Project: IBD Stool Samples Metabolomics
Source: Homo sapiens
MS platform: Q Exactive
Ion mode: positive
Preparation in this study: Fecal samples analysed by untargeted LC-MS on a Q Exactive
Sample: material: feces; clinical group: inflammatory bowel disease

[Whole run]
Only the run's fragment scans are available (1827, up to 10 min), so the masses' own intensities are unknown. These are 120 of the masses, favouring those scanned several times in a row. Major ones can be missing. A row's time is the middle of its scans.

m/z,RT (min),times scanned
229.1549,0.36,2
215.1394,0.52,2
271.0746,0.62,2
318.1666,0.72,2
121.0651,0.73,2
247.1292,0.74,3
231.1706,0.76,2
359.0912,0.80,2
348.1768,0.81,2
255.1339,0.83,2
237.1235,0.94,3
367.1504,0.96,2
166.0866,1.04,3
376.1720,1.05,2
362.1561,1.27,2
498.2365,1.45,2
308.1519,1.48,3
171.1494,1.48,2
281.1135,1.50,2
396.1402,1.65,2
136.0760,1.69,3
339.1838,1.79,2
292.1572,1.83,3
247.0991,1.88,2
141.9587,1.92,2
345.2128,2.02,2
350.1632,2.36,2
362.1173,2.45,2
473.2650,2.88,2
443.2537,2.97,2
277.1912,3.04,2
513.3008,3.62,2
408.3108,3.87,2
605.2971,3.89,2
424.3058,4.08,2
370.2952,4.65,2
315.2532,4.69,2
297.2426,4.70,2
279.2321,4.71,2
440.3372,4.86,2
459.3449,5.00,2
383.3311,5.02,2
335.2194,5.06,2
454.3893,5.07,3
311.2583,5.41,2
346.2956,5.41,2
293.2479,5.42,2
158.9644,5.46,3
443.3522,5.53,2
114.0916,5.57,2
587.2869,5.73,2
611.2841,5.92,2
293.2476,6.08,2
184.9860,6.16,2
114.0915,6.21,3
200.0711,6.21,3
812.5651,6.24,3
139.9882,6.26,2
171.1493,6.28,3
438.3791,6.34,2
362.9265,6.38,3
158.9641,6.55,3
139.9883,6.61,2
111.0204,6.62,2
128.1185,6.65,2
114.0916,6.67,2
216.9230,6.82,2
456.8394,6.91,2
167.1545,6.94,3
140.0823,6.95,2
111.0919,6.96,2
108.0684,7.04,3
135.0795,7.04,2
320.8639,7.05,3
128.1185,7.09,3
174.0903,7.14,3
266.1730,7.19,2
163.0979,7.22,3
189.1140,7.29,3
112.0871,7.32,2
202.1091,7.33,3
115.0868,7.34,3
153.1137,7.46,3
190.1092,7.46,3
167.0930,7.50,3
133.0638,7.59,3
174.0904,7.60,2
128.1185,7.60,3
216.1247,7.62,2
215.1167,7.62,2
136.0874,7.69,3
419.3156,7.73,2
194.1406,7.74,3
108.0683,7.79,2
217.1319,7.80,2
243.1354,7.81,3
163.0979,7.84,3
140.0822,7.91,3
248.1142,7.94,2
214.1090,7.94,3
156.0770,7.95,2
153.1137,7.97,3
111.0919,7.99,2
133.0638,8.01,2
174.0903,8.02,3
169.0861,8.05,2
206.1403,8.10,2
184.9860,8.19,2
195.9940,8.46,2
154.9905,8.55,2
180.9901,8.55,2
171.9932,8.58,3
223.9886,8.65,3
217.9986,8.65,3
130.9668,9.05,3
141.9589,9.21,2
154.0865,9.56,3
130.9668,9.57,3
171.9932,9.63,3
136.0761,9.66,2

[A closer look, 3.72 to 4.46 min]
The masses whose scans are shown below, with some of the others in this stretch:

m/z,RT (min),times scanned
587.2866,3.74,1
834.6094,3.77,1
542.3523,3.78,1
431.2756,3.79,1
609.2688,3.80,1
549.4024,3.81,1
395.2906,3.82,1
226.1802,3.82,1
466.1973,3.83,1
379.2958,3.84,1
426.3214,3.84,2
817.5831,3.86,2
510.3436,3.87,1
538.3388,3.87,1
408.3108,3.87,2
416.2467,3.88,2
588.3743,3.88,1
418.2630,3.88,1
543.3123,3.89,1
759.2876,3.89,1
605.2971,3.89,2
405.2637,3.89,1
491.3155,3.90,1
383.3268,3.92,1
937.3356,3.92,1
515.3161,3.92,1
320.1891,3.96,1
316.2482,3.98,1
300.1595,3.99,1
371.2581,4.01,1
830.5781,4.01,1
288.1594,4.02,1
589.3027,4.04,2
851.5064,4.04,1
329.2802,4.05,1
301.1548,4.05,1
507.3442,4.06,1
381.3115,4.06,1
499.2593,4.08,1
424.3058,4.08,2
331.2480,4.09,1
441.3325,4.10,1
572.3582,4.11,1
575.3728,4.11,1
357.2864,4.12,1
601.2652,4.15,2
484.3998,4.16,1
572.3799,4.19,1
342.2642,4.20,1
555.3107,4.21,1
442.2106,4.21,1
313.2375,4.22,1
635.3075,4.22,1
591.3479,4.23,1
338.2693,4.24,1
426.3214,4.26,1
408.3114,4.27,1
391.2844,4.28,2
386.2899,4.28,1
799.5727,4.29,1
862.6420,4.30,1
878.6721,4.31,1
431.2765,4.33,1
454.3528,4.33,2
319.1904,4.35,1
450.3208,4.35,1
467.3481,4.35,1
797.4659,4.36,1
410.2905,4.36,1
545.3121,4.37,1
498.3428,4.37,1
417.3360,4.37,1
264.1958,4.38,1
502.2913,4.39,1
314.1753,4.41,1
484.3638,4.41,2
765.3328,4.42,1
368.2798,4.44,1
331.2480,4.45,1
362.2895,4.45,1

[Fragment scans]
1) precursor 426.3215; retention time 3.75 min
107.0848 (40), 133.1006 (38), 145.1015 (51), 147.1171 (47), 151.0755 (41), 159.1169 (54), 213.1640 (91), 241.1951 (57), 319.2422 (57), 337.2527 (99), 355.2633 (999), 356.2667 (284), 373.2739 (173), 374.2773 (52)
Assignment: [M+NH4]+ of cholic acid (C24H40O5); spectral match. CC(CCC(=O)O)C1CCC2C3C(O)CC4CC(O)CCC4(C)C3CC(O)C12C. (Lipids and lipid-like molecules / Steroids and steroid derivatives).
Annotated peaks: m/z 107.0848 C8H11+ | m/z 133.1006 C10H13+ | m/z 145.1015 C11H13+ | m/z 147.1171 C11H15+ | m/z 159.1169 C12H15+ | m/z 213.1640 C16H21+ | m/z 337.2527 C24H33O+ | m/z 355.2633 C24H35O2+ | m/z 373.2739 C24H37O3+

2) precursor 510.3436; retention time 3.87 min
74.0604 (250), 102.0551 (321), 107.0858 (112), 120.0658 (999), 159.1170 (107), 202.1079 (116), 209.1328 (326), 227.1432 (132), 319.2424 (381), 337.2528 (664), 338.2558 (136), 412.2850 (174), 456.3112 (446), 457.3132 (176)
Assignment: Tentative: Thr-CA (C28H47NO7, [M+H]+), CC(O)C(NC(=O)CCC(C)C1CCC2C3C(O)CC4CC(O)CCC4(C)C3CC(O)C12C)C(=O)O, or a close isomer. The spectrum does not separate it from Thr-bMCA (CC(O)C(NC(=O)CCC(C)C1CCC2C3C(O)C(O)C4CC(O)CCC4(C)C3CCC12C)C(=O)O).
Annotated peaks: m/z 102.0551 C4H8NO2+ | m/z 107.0858 C8H11+ | m/z 120.0658 C4H10NO3+ | m/z 159.1170 C12H15+ | m/z 202.1079 C9H16NO4+ | m/z 209.1328 C16H17+ | m/z 227.1432 C16H19O+ | m/z 456.3112 C28H42NO4+

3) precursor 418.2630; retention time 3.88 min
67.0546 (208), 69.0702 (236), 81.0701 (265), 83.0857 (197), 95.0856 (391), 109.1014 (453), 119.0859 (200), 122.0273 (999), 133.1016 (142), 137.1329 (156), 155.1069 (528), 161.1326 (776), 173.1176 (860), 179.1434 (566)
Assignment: Ion C21H40NO5S+, likely [M+H]+ of C21H39NO5S; structure open. (p = 0.93). Likely class: Fatty Acyls.
Annotated peaks: m/z 67.0546 C5H7+ | m/z 69.0702 C5H9+ | m/z 81.0701 C6H9+ | m/z 83.0857 C6H11+ | m/z 95.0856 C7H11+ | m/z 109.1014 C8H13+ | m/z 119.0859 C9H11+ | m/z 122.0273 C3H8NO2S+ | m/z 133.1016 C10H13+ | m/z 137.1329 C10H17+ | m/z 155.1069 C9H15O2+ | m/z 161.1326 C12H17+ | m/z 173.1176 C9H17O3+ | m/z 179.1434 C12H19O+

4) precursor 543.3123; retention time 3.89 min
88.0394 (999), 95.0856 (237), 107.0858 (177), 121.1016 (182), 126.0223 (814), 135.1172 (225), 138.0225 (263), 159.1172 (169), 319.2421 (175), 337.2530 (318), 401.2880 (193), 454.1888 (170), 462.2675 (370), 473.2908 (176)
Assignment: Fragments with one fitting formula: 159.1172 C12H15+, 135.1172 C10H15+, 121.1016 C9H13+, 107.0858 C8H11+, 95.0856 C7H11+, 88.0394 C3H6NO2+. Formula candidates: C27H47N2O7S+ 0.11.

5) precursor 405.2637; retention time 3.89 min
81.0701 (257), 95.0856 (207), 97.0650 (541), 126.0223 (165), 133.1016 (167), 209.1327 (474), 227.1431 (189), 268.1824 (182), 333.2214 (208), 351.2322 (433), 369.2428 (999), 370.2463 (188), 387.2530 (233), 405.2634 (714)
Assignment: Composition C24H37O5+; not identified further. (p = 1.00). Likely class: Steroids and steroid derivatives.
Annotated peaks: m/z 81.0701 C6H9+ | m/z 95.0856 C7H11+ | m/z 97.0650 C6H9O+ | m/z 133.1016 C10H13+ | m/z 209.1327 C16H17+ | m/z 227.1431 C16H19O+ | m/z 268.1824 C19H24O+• | m/z 333.2214 C24H29O+ | m/z 351.2322 C24H31O2+ | m/z 369.2428 C24H33O3+ | m/z 387.2530 C24H35O4+ | m/z 405.2634 C24H37O5+ precursor

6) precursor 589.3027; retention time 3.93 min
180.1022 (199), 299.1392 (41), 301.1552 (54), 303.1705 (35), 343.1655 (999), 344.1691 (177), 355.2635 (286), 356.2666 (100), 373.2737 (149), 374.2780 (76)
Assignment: Ion C33H41N4O6+, likely [M+H]+ of C33H40N4O6; structure open. (p = 0.93). Likely class: Tetrapyrroles and derivatives.
Annotated peaks: m/z 180.1022 C10H14NO2+ | m/z 299.1392 C17H19N2O3+ | m/z 301.1552 C17H21N2O3+ | m/z 343.1655 C19H23N2O4+ | m/z 355.2635 C24H35O2+
Ranked candidates for C33H40N4O6 [M+H]+: 0.40 C=CC1=C(C)C(CC2=NC(=Cc3[nH]c(CC4NC(=O)C(C)=C4CC)c(C)c3CCC(=O)O)C(CCC(=O)O)=C2C)NC1=O | 0.60 something else

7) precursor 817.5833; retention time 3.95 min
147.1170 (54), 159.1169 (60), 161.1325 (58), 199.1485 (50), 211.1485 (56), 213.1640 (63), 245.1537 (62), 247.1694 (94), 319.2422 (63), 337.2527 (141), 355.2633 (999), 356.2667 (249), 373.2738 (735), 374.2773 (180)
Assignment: Composition C48H81O10+; not identified further. (p = 1.00). Likely class: Steroids and steroid derivatives.
Annotated peaks: m/z 147.1170 C11H15+ | m/z 159.1169 C12H15+ | m/z 161.1325 C12H17+ | m/z 199.1485 C15H19+ | m/z 211.1485 C16H19+ | m/z 213.1640 C16H21+ | m/z 245.1537 C16H21O2+ | m/z 247.1694 C16H23O2+ | m/z 319.2422 C24H31+ | m/z 337.2527 C24H33O+ | m/z 355.2633 C24H35O2+ | m/z 373.2738 C24H37O3+

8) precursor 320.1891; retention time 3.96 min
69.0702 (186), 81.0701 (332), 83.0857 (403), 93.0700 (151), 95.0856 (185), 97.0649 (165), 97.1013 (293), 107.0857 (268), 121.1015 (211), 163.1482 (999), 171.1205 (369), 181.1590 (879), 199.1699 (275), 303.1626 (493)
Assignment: Composition C15H30NO4S+; not identified further. (p = 1.00). Likely class: Carboxylic acids and derivatives.
Annotated peaks: m/z 69.0702 C5H9+ | m/z 81.0701 C6H9+ | m/z 83.0857 C6H11+ | m/z 93.0700 C7H9+ | m/z 95.0856 C7H11+ | m/z 97.0649 C6H9O+ | m/z 97.1013 C7H13+ | m/z 107.0857 C8H11+ | m/z 121.1015 C9H13+ | m/z 163.1482 C12H19+ | m/z 171.1205 C10H19S+ | m/z 181.1590 C12H21O+ | m/z 199.1699 C12H23O2+ | m/z 303.1626 C15H27O4S+

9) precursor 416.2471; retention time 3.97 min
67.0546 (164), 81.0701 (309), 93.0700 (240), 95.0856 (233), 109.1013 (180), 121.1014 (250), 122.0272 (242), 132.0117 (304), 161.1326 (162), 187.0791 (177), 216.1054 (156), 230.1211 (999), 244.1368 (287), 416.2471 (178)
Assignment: Formula only (level 4): C21H37NO5S, [M+H]+.
Annotated peaks: m/z 67.0546 C5H7+ | m/z 81.0701 C6H9+ | m/z 93.0700 C7H9+ | m/z 95.0856 C7H11+ | m/z 109.1013 C8H13+ | m/z 121.1014 C9H13+ | m/z 122.0272 C3H8NO2S+ | m/z 132.0117 C4H6NO2S+ | m/z 161.1326 C12H17+ | m/z 187.0791 C9H15O2S+ | m/z 216.1054 C10H18NO2S+ | m/z 230.1211 C11H20NO2S+ | m/z 244.1368 C12H22NO2S+ | m/z 416.2471 C21H38NO5S+ precursor

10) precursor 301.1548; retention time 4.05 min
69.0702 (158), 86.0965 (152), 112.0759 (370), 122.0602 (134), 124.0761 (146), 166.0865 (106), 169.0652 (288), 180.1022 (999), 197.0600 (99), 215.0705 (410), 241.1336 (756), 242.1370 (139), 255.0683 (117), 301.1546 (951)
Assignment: Ion C17H21N2O3+, likely [M+H]+ of C17H20N2O3; structure open. This scan alone may not settle the call. (p = 0.84).
Annotated peaks: m/z 69.0702 C5H9+ | m/z 86.0965 C5H12N+ | m/z 112.0759 C6H10NO+ | m/z 122.0602 C7H8NO+ | m/z 124.0761 C7H10NO+ | m/z 166.0865 C9H12NO2+ | m/z 169.0652 C12H9O+ | m/z 180.1022 C10H14NO2+ | m/z 197.0600 C13H9O2+ | m/z 215.0705 C13H11O3+ | m/z 241.1336 C15H17N2O+ | m/z 301.1546 C17H21N2O3+ precursor

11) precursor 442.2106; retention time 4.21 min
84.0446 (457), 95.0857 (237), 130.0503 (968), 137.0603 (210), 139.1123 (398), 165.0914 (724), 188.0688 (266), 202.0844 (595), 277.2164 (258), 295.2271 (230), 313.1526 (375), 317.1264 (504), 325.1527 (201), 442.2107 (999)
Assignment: Ion C25H29N3NaO3+, likely [M+Na]+ of C25H29N3O3; structure open. (p = 0.75).
Annotated peaks: m/z 84.0446 C4H6NO+ | m/z 95.0857 C7H11+ | m/z 130.0503 C5H8NO3+ | m/z 137.0603 C8H9O2+ | m/z 139.1123 C9H15O+ | m/z 165.0914 C10H13O2+ | m/z 188.0688 C9H11NNaO2+ | m/z 202.0844 C10H13NNaO2+ | m/z 313.1526 C16H22N2NaO3+ | m/z 317.1264 C18H18N2NaO2+ | m/z 325.1527 C17H22N2NaO3+ | m/z 442.2107 C25H29N3NaO3+ precursor

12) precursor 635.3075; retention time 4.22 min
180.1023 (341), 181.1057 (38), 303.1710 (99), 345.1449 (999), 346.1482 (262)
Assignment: Ion C34H43N4O8+, likely [M+H]+ of C34H42N4O8; structure open. (p = 0.87). Likely class: Tetrapyrroles and derivatives.
Annotated peaks: m/z 180.1023 C10H14NO2+ | m/z 303.1710 C17H23N2O3+ | m/z 345.1449 C18H21N2O5+

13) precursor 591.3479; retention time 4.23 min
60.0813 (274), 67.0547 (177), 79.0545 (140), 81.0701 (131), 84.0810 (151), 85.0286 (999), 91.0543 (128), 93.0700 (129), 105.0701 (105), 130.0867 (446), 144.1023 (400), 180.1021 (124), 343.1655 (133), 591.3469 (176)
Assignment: Fragments with one fitting formula: 144.1023 C7H14NO2+, 130.0867 C6H12NO2+, 105.0701 C8H9+, 93.0700 C7H9+, 91.0543 C7H7+, 85.0286 C4H5O2+, 84.0810 C5H10N+, 81.0701 C6H9+, 79.0545 C6H7+, 67.0547 C5H7+, 60.0813 C3H10N+. Formula candidates: C32H51N2O6S+ 0.12.

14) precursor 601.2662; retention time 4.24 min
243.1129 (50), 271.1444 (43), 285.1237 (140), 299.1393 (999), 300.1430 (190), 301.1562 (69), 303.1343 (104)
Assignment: Composition C33H37N4O7+; not identified further. (p = 0.95). Likely class: Tetrapyrroles and derivatives.
Annotated peaks: m/z 243.1129 C14H15N2O2+ | m/z 271.1444 C16H19N2O2+ | m/z 285.1237 C16H17N2O3+ | m/z 299.1393 C17H19N2O3+ | m/z 301.1562 C17H21N2O3+ | m/z 303.1343 C16H19N2O4+

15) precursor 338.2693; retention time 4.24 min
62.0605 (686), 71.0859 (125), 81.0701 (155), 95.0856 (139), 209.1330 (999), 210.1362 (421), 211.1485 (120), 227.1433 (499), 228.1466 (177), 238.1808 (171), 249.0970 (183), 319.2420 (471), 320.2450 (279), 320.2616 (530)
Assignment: Composition C20H36NO3+; not identified further. Some main peaks are unassigned, so the spectrum may be mixed.

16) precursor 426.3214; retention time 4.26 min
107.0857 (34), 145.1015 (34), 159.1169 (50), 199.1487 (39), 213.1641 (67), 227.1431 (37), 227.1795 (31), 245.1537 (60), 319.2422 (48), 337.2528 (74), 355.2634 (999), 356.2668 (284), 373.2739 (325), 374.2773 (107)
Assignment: Level 2: cholic acid | C24H40O5 | [M+NH4]+ | CC(CCC(=O)O)C1CCC2C3C(O)CC4CC(O)CCC4(C)C3CC(O)C12C. Compound class: Lipids and lipid-like molecules > Steroids and steroid derivatives.
Annotated peaks: m/z 107.0857 C8H11+ | m/z 145.1015 C11H13+ | m/z 159.1169 C12H15+ | m/z 199.1487 C15H19+ | m/z 213.1641 C16H21+ | m/z 227.1431 C16H19O+ | m/z 227.1795 C17H23+ | m/z 337.2528 C24H33O+ | m/z 355.2634 C24H35O2+ | m/z 373.2739 C24H37O3+

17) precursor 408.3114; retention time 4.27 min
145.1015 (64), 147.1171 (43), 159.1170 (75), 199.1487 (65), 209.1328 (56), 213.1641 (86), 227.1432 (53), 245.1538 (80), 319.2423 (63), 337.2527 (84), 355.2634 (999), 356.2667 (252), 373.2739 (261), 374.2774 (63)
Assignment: Tentatively 7alpha-hydroxy-3-oxo-5beta-cholan-24-oate, CC(CCC(=O)O)C1CCC2C3C(O)CC4CC(=O)CCC4(C)C3CCC12C or a related isomer (C24H38O4, [M+NH4]+). (p = 0.68). Likely class: Steroids and steroid derivatives.
Annotated peaks: m/z 145.1015 C11H13+ | m/z 147.1171 C11H15+ | m/z 159.1170 C12H15+ | m/z 199.1487 C15H19+ | m/z 209.1328 C16H17+ | m/z 213.1641 C16H21+ | m/z 319.2423 C24H31+ | m/z 337.2527 C24H33O+ | m/z 355.2634 C24H35O2+ | m/z 373.2739 C24H37O3+

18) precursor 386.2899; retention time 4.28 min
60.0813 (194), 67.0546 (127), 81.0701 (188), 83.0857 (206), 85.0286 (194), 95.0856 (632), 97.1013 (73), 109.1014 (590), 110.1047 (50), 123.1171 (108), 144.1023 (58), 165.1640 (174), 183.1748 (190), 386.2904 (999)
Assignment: Ion C21H40NO5+, likely [M+H]+ of C21H39NO5; structure open. (p = 0.84).
Annotated peaks: m/z 60.0813 C3H10N+ | m/z 67.0546 C5H7+ | m/z 81.0701 C6H9+ | m/z 83.0857 C6H11+ | m/z 85.0286 C4H5O2+ | m/z 95.0856 C7H11+ | m/z 97.1013 C7H13+ | m/z 109.1014 C8H13+ | m/z 123.1171 C9H15+ | m/z 144.1023 C7H14NO2+ | m/z 165.1640 C12H21+ | m/z 183.1748 C12H23O+ | m/z 386.2904 C21H40NO5+ precursor

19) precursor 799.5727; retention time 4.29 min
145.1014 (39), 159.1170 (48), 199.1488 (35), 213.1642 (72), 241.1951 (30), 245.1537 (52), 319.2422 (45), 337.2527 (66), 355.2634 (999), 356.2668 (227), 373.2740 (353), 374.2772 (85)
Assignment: Ion formula probably C48H79O9+. This ion alone may not settle the call. (p = 0.63).
Annotated peaks: m/z 159.1170 C12H15+ | m/z 213.1642 C16H21+ | m/z 245.1537 C16H21O2+ | m/z 319.2422 C24H31+ | m/z 337.2527 C24H33O+ | m/z 355.2634 C24H35O2+ | m/z 373.2740 C24H37O3+

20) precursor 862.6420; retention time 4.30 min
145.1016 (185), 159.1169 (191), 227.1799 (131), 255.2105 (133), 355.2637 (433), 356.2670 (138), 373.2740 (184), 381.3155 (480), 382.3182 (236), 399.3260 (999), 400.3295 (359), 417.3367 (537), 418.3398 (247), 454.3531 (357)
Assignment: Fragments with one fitting formula: 159.1169 C12H15+, 145.1016 C11H13+.

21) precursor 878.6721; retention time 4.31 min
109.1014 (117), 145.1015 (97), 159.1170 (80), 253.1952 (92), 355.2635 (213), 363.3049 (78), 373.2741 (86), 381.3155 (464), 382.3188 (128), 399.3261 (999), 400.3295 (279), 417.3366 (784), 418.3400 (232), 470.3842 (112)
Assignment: Fragments with one fitting formula: 159.1170 C12H15+, 145.1015 C11H13+, 109.1014 C8H13+.

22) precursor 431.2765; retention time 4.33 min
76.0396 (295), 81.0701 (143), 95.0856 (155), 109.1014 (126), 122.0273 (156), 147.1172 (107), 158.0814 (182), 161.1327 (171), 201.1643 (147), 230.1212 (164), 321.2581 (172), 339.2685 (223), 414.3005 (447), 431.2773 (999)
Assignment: Ion formula probably C24H40NaO5+. (p = 0.89).
Annotated peaks: m/z 81.0701 C6H9+ | m/z 95.0856 C7H11+ | m/z 109.1014 C8H13+ | m/z 147.1172 C11H15+ | m/z 161.1327 C12H17+ | m/z 201.1643 C15H21+ | m/z 339.2685 C24H35O+ | m/z 431.2773 C24H40NaO5+ precursor

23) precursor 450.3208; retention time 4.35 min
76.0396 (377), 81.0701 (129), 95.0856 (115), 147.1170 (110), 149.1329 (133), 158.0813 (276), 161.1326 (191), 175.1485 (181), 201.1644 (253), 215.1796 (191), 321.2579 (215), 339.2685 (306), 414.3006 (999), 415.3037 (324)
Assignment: Neutral formula C26H43NO5 ([M+H]+); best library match Glycoursodeoxycholic acid, SMILES CC(CCC(=O)NCC(=O)O)C1CCC2C3C(O)CC4CC(O)CCC4(C)C3CCC12C. The isomer glycodeoxycholic acid (CC(CCC(=O)NCC(=O)O)C1CCC2C3CCC4CC(O)CCC4(C)C3CC(O)C12C) fits about as well. Compound class: Lipids and lipid-like molecules / Steroids and steroid derivatives.
Annotated peaks: m/z 76.0396 C2H6NO2+ | m/z 81.0701 C6H9+ | m/z 95.0856 C7H11+ | m/z 147.1170 C11H15+ | m/z 149.1329 C11H17+ | m/z 158.0813 C7H12NO3+ | m/z 161.1326 C12H17+ | m/z 175.1485 C13H19+ | m/z 201.1644 C15H21+ | m/z 215.1796 C16H23+ | m/z 321.2579 C24H33+ | m/z 339.2685 C24H35O+ | m/z 414.3006 C26H40NO3+

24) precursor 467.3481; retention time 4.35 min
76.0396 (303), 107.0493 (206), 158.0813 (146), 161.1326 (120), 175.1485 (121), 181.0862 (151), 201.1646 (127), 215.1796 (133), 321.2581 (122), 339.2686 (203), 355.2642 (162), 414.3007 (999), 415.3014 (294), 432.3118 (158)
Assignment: Elutes with scan 23, and the two masses fit one molecule, C26H43NO5, as [M+H]+ there and [M+NH4]+ here. Likely Glycoursodeoxycholic acid, CC(CCC(=O)NCC(=O)O)C1CCC2C3C(O)CC4CC(O)CCC4(C)C3CCC12C or a close isomer (C26H43NO5, [M+NH4]+). (p = 0.82). Likely class: Steroids and steroid derivatives.
Annotated peaks: m/z 76.0396 C2H6NO2+ | m/z 107.0493 C7H7O+ | m/z 158.0813 C7H12NO3+ | m/z 161.1326 C12H17+ | m/z 175.1485 C13H19+ | m/z 181.0862 C10H13O3+ | m/z 201.1646 C15H21+ | m/z 215.1796 C16H23+ | m/z 321.2581 C24H33+ | m/z 339.2686 C24H35O+ | m/z 355.2642 C24H35O2+ | m/z 414.3007 C26H40NO3+ | m/z 432.3118 C26H42NO4+

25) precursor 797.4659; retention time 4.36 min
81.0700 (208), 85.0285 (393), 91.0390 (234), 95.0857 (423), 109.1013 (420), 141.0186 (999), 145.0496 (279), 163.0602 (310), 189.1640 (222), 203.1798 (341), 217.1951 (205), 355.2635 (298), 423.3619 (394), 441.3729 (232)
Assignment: Tentatively Soyasaponin III, CC1(C)CC(O)C2(C)CCC3(C)C(=CCC4C5(C)CCC(OC6OC(C(=O)O)C(O)C(O)C6OC6OC(CO)C(O)C(O)C6O)C(C)(CO)C5CCC43C)C2C1 or a related isomer (C42H68O14, [M+H]+). (p = 0.52).
Annotated peaks: m/z 81.0700 C6H9+ | m/z 85.0285 C4H5O2+ | m/z 91.0390 C3H7O3+ | m/z 95.0857 C7H11+ | m/z 109.1013 C8H13+ | m/z 141.0186 C6H5O4+ | m/z 145.0496 C6H9O4+ | m/z 163.0602 C6H11O5+ | m/z 189.1640 C14H21+ | m/z 203.1798 C15H23+ | m/z 217.1951 C16H25+ | m/z 355.2635 C24H35O2+ | m/z 423.3619 C30H47O+ | m/z 441.3729 C30H49O2+
Ranked candidates for C42H68O14 [M+H]+: 0.29 Soyasaponin III, CC1(C)CC(O)C2(C)CCC3(C)C(=CCC4C5(C)CCC(OC6OC(C(=O)O)C(O)C(O)C6OC6OC(CO)C(O)C(O)C6O)C(C)(CO)C5CCC43C)C2C1 | 0.71 something else

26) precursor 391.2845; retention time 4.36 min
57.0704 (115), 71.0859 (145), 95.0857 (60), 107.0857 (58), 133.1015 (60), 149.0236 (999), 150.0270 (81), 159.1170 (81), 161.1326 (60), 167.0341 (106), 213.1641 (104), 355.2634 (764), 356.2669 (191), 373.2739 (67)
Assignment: Composition C24H39O4+; not identified further. (p = 1.00). Likely class: Steroids and steroid derivatives.
Annotated peaks: m/z 57.0704 C4H9+ | m/z 71.0859 C5H11+ | m/z 95.0857 C7H11+ | m/z 107.0857 C8H11+ | m/z 133.1015 C10H13+ | m/z 149.0236 C8H5O3+ | m/z 159.1170 C12H15+ | m/z 161.1326 C12H17+ | m/z 167.0341 C8H7O4+ | m/z 213.1641 C16H21+ | m/z 355.2634 C24H35O2+ | m/z 373.2739 C24H37O3+

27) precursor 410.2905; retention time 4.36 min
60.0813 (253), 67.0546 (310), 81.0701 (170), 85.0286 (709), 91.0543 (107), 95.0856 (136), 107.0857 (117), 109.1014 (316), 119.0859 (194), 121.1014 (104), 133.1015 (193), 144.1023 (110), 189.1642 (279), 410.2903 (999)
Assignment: Lipid: CAR 16:3;O (C23H39NO5, [M+H]+).
Annotated peaks: m/z 60.0813 C3H10N+ | m/z 67.0546 C5H7+ | m/z 81.0701 C6H9+ | m/z 85.0286 C4H5O2+ | m/z 91.0543 C7H7+ | m/z 95.0856 C7H11+ | m/z 107.0857 C8H11+ | m/z 109.1014 C8H13+ | m/z 119.0859 C9H11+ | m/z 121.1014 C9H13+ | m/z 133.1015 C10H13+ | m/z 144.1023 C7H14NO2+ | m/z 189.1642 C14H21+ | m/z 410.2903 C23H40NO5+ precursor

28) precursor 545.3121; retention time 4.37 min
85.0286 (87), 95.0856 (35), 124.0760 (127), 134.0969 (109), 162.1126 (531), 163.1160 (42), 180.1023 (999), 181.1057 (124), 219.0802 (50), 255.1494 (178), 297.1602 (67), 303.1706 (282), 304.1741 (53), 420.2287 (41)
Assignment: Ion formula probably C32H41N4O4+. (p = 0.72).
Annotated peaks: m/z 85.0286 C4H5O2+ | m/z 124.0760 C7H10NO+ | m/z 134.0969 C9H12N+ | m/z 162.1126 C7H16NO3+ | m/z 180.1023 C10H14NO2+ | m/z 219.0802 C16H11O+ | m/z 255.1494 C16H19N2O+ | m/z 297.1602 C18H21N2O2+ | m/z 303.1706 C17H23N2O3+ | m/z 420.2287 C25H30N3O3+

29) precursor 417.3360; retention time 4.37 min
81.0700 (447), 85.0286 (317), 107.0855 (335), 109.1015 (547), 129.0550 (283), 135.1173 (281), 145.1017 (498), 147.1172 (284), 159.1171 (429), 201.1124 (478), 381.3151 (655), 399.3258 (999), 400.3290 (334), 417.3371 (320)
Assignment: Composition C27H45O3+; not identified further. (p = 1.00). Likely class: Steroids and steroid derivatives.
Annotated peaks: m/z 81.0700 C6H9+ | m/z 85.0286 C4H5O2+ | m/z 107.0855 C8H11+ | m/z 109.1015 C8H13+ | m/z 129.0550 C6H9O3+ | m/z 135.1173 C10H15+ | m/z 145.1017 C11H13+ | m/z 147.1172 C11H15+ | m/z 159.1171 C12H15+ | m/z 381.3151 C27H41O+ | m/z 399.3258 C27H43O2+ | m/z 417.3371 C27H45O3+ precursor

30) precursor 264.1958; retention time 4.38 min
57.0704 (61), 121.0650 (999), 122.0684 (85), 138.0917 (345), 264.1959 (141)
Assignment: Level 2: C16H25NO2 | [M+H]+ | c1cc(CCNC(=O)CCCCCCC)ccc1O A positional isomer or stereoisomer could give the same spectrum.
Annotated peaks: m/z 57.0704 C4H9+ (*CCCC) | m/z 121.0650 C8H9O+ | m/z 138.0917 C8H12NO+ | m/z 264.1959 C16H26NO2+ precursor

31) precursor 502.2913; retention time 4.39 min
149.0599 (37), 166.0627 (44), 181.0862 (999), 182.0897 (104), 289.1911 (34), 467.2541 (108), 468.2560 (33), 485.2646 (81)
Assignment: Ion formula probably C27H40N3O6+. (p = 0.76).
Annotated peaks: m/z 181.0862 C10H13O3+ | m/z 467.2541 C27H35N2O5+ | m/z 485.2646 C27H37N2O6+

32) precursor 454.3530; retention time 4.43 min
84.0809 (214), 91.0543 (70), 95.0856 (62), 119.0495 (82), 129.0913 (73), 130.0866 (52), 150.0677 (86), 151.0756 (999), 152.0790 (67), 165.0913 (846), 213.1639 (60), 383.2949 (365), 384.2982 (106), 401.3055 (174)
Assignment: Ion formula probably C26H48NO5+. (p = 0.87).
Annotated peaks: m/z 91.0543 C7H7+ | m/z 95.0856 C7H11+ | m/z 119.0495 C8H7O+ | m/z 129.0913 C7H13O2+ | m/z 151.0756 C9H11O2+ | m/z 165.0913 C10H13O2+ | m/z 213.1639 C16H21+ | m/z 383.2949 C26H39O2+ | m/z 401.3055 C26H41O3+

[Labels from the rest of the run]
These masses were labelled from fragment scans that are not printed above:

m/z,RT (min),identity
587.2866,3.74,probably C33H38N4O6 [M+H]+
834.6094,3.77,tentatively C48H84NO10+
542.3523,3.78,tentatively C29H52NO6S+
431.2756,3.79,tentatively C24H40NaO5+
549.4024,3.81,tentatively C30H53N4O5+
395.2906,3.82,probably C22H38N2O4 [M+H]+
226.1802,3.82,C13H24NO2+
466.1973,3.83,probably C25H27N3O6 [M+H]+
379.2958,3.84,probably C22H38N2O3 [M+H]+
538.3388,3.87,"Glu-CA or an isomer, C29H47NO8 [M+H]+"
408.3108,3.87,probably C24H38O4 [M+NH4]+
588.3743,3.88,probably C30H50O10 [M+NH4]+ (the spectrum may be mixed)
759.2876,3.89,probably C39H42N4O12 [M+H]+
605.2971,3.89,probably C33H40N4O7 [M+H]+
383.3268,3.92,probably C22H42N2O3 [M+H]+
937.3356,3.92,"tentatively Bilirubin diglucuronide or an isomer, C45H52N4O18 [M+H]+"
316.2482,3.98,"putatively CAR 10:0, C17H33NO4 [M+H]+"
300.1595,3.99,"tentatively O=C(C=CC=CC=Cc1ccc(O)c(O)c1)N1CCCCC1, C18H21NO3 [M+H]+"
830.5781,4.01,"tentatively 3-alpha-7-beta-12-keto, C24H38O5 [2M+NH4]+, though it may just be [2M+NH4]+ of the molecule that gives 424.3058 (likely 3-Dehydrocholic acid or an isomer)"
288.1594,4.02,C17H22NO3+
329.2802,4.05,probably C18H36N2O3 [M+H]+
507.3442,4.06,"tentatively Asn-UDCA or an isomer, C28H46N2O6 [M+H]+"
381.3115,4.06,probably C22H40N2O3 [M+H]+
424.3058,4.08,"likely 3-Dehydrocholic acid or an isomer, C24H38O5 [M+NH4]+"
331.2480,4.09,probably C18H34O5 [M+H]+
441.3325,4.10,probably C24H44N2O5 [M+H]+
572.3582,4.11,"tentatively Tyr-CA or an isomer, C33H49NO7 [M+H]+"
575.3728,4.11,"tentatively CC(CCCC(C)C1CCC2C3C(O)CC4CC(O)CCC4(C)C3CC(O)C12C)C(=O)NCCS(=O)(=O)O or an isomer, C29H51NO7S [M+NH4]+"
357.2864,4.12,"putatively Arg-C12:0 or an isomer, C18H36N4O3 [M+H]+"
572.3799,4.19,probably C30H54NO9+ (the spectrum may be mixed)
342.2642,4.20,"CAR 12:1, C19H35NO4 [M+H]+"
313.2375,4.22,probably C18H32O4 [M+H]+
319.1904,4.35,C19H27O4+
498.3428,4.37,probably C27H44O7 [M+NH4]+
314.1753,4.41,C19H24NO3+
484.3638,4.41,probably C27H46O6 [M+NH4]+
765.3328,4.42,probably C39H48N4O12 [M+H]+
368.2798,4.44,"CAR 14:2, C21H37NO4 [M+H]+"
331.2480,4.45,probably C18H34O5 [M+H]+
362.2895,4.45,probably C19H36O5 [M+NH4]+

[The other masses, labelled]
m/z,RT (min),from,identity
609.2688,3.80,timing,probably [M+Na]+ of the molecule that gives 587.2866 (C33H38N4O6)
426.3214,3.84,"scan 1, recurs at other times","putatively cholic acid, C24H40O5 [M+NH4]+ (perhaps background, or a peak's tail)"
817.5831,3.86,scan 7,C48H81O10+
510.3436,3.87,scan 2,"tentatively Thr-CA or an isomer, C28H47NO7 [M+H]+"
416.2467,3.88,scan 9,probably C21H37NO5S [M+H]+
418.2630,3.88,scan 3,probably C21H39NO5S [M+H]+
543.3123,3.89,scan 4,unassigned
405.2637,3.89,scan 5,C24H37O5+
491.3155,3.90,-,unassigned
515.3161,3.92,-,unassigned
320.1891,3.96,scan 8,C15H30NO4S+
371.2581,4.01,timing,probably [M+H-2H2O]+ of the molecule that gives 424.3058 (likely 3-Dehydrocholic acid or an isomer)
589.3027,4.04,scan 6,probably C33H40N4O6 [M+H]+
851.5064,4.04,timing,probably [2M+K]+ of the molecule that gives 424.3058 (likely 3-Dehydrocholic acid or an isomer)
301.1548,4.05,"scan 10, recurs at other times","probably C17H20N2O3 [M+H]+ (perhaps background, or a peak's tail)"
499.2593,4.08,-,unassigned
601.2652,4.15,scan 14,C33H37N4O7+
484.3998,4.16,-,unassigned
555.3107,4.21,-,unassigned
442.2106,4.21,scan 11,probably C25H29N3O3 [M+Na]+
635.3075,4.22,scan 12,probably C34H42N4O8 [M+H]+
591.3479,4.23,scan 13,unassigned
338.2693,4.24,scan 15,probably C20H36NO3+ (the spectrum may be mixed)
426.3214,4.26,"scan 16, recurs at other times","putatively cholic acid, C24H40O5 [M+NH4]+ (perhaps background, or a peak's tail)"
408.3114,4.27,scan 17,"tentatively 7alpha-hydroxy-3-oxo-5beta-cholan-24-oate or an isomer, C24H38O4 [M+NH4]+"
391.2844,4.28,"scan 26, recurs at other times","C24H39O4+ (perhaps background, or a peak's tail)"
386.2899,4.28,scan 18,probably C21H39NO5 [M+H]+
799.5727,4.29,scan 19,tentatively C48H79O9+
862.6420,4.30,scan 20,unassigned
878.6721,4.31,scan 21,unassigned
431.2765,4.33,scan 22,tentatively C24H40NaO5+
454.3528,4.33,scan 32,tentatively C26H48NO5+
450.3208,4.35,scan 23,"putatively Glycoursodeoxycholic acid or an isomer, C26H43NO5 [M+H]+"
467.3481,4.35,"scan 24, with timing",probably [M+NH4]+ of the molecule that gives 450.3208 (putatively Glycoursodeoxycholic acid or an isomer)
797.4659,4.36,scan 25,"tentatively Soyasaponin III or an isomer, C42H68O14 [M+H]+"
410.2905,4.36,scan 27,"CAR 16:3;O, C23H39NO5 [M+H]+"
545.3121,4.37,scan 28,tentatively C32H41N4O4+
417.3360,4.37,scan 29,C27H45O3+
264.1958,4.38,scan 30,"putatively CCCCCCCC(=O)NCCc1ccc(O)cc1, C16H25NO2 [M+H]+"
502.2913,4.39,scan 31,tentatively C27H40N3O6+

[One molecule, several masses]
- At 3.74 min, 2 masses probably come from one molecule, C33H38N4O6: 587.2866 [M+H]+ and 609.2688 [M+Na]+.
- At 4.08 min, 3 masses probably come from one molecule, likely 3-Dehydrocholic acid or an isomer (C24H38O5): 424.3058 [M+NH4]+, 371.2581 [M+H-2H2O]+ and 851.5064 [2M+K]+.
- At 4.35 min, 2 masses probably come from one molecule, putatively Glycoursodeoxycholic acid or an isomer (C26H43NO5): 450.3208 [M+H]+ and 467.3481 [M+NH4]+.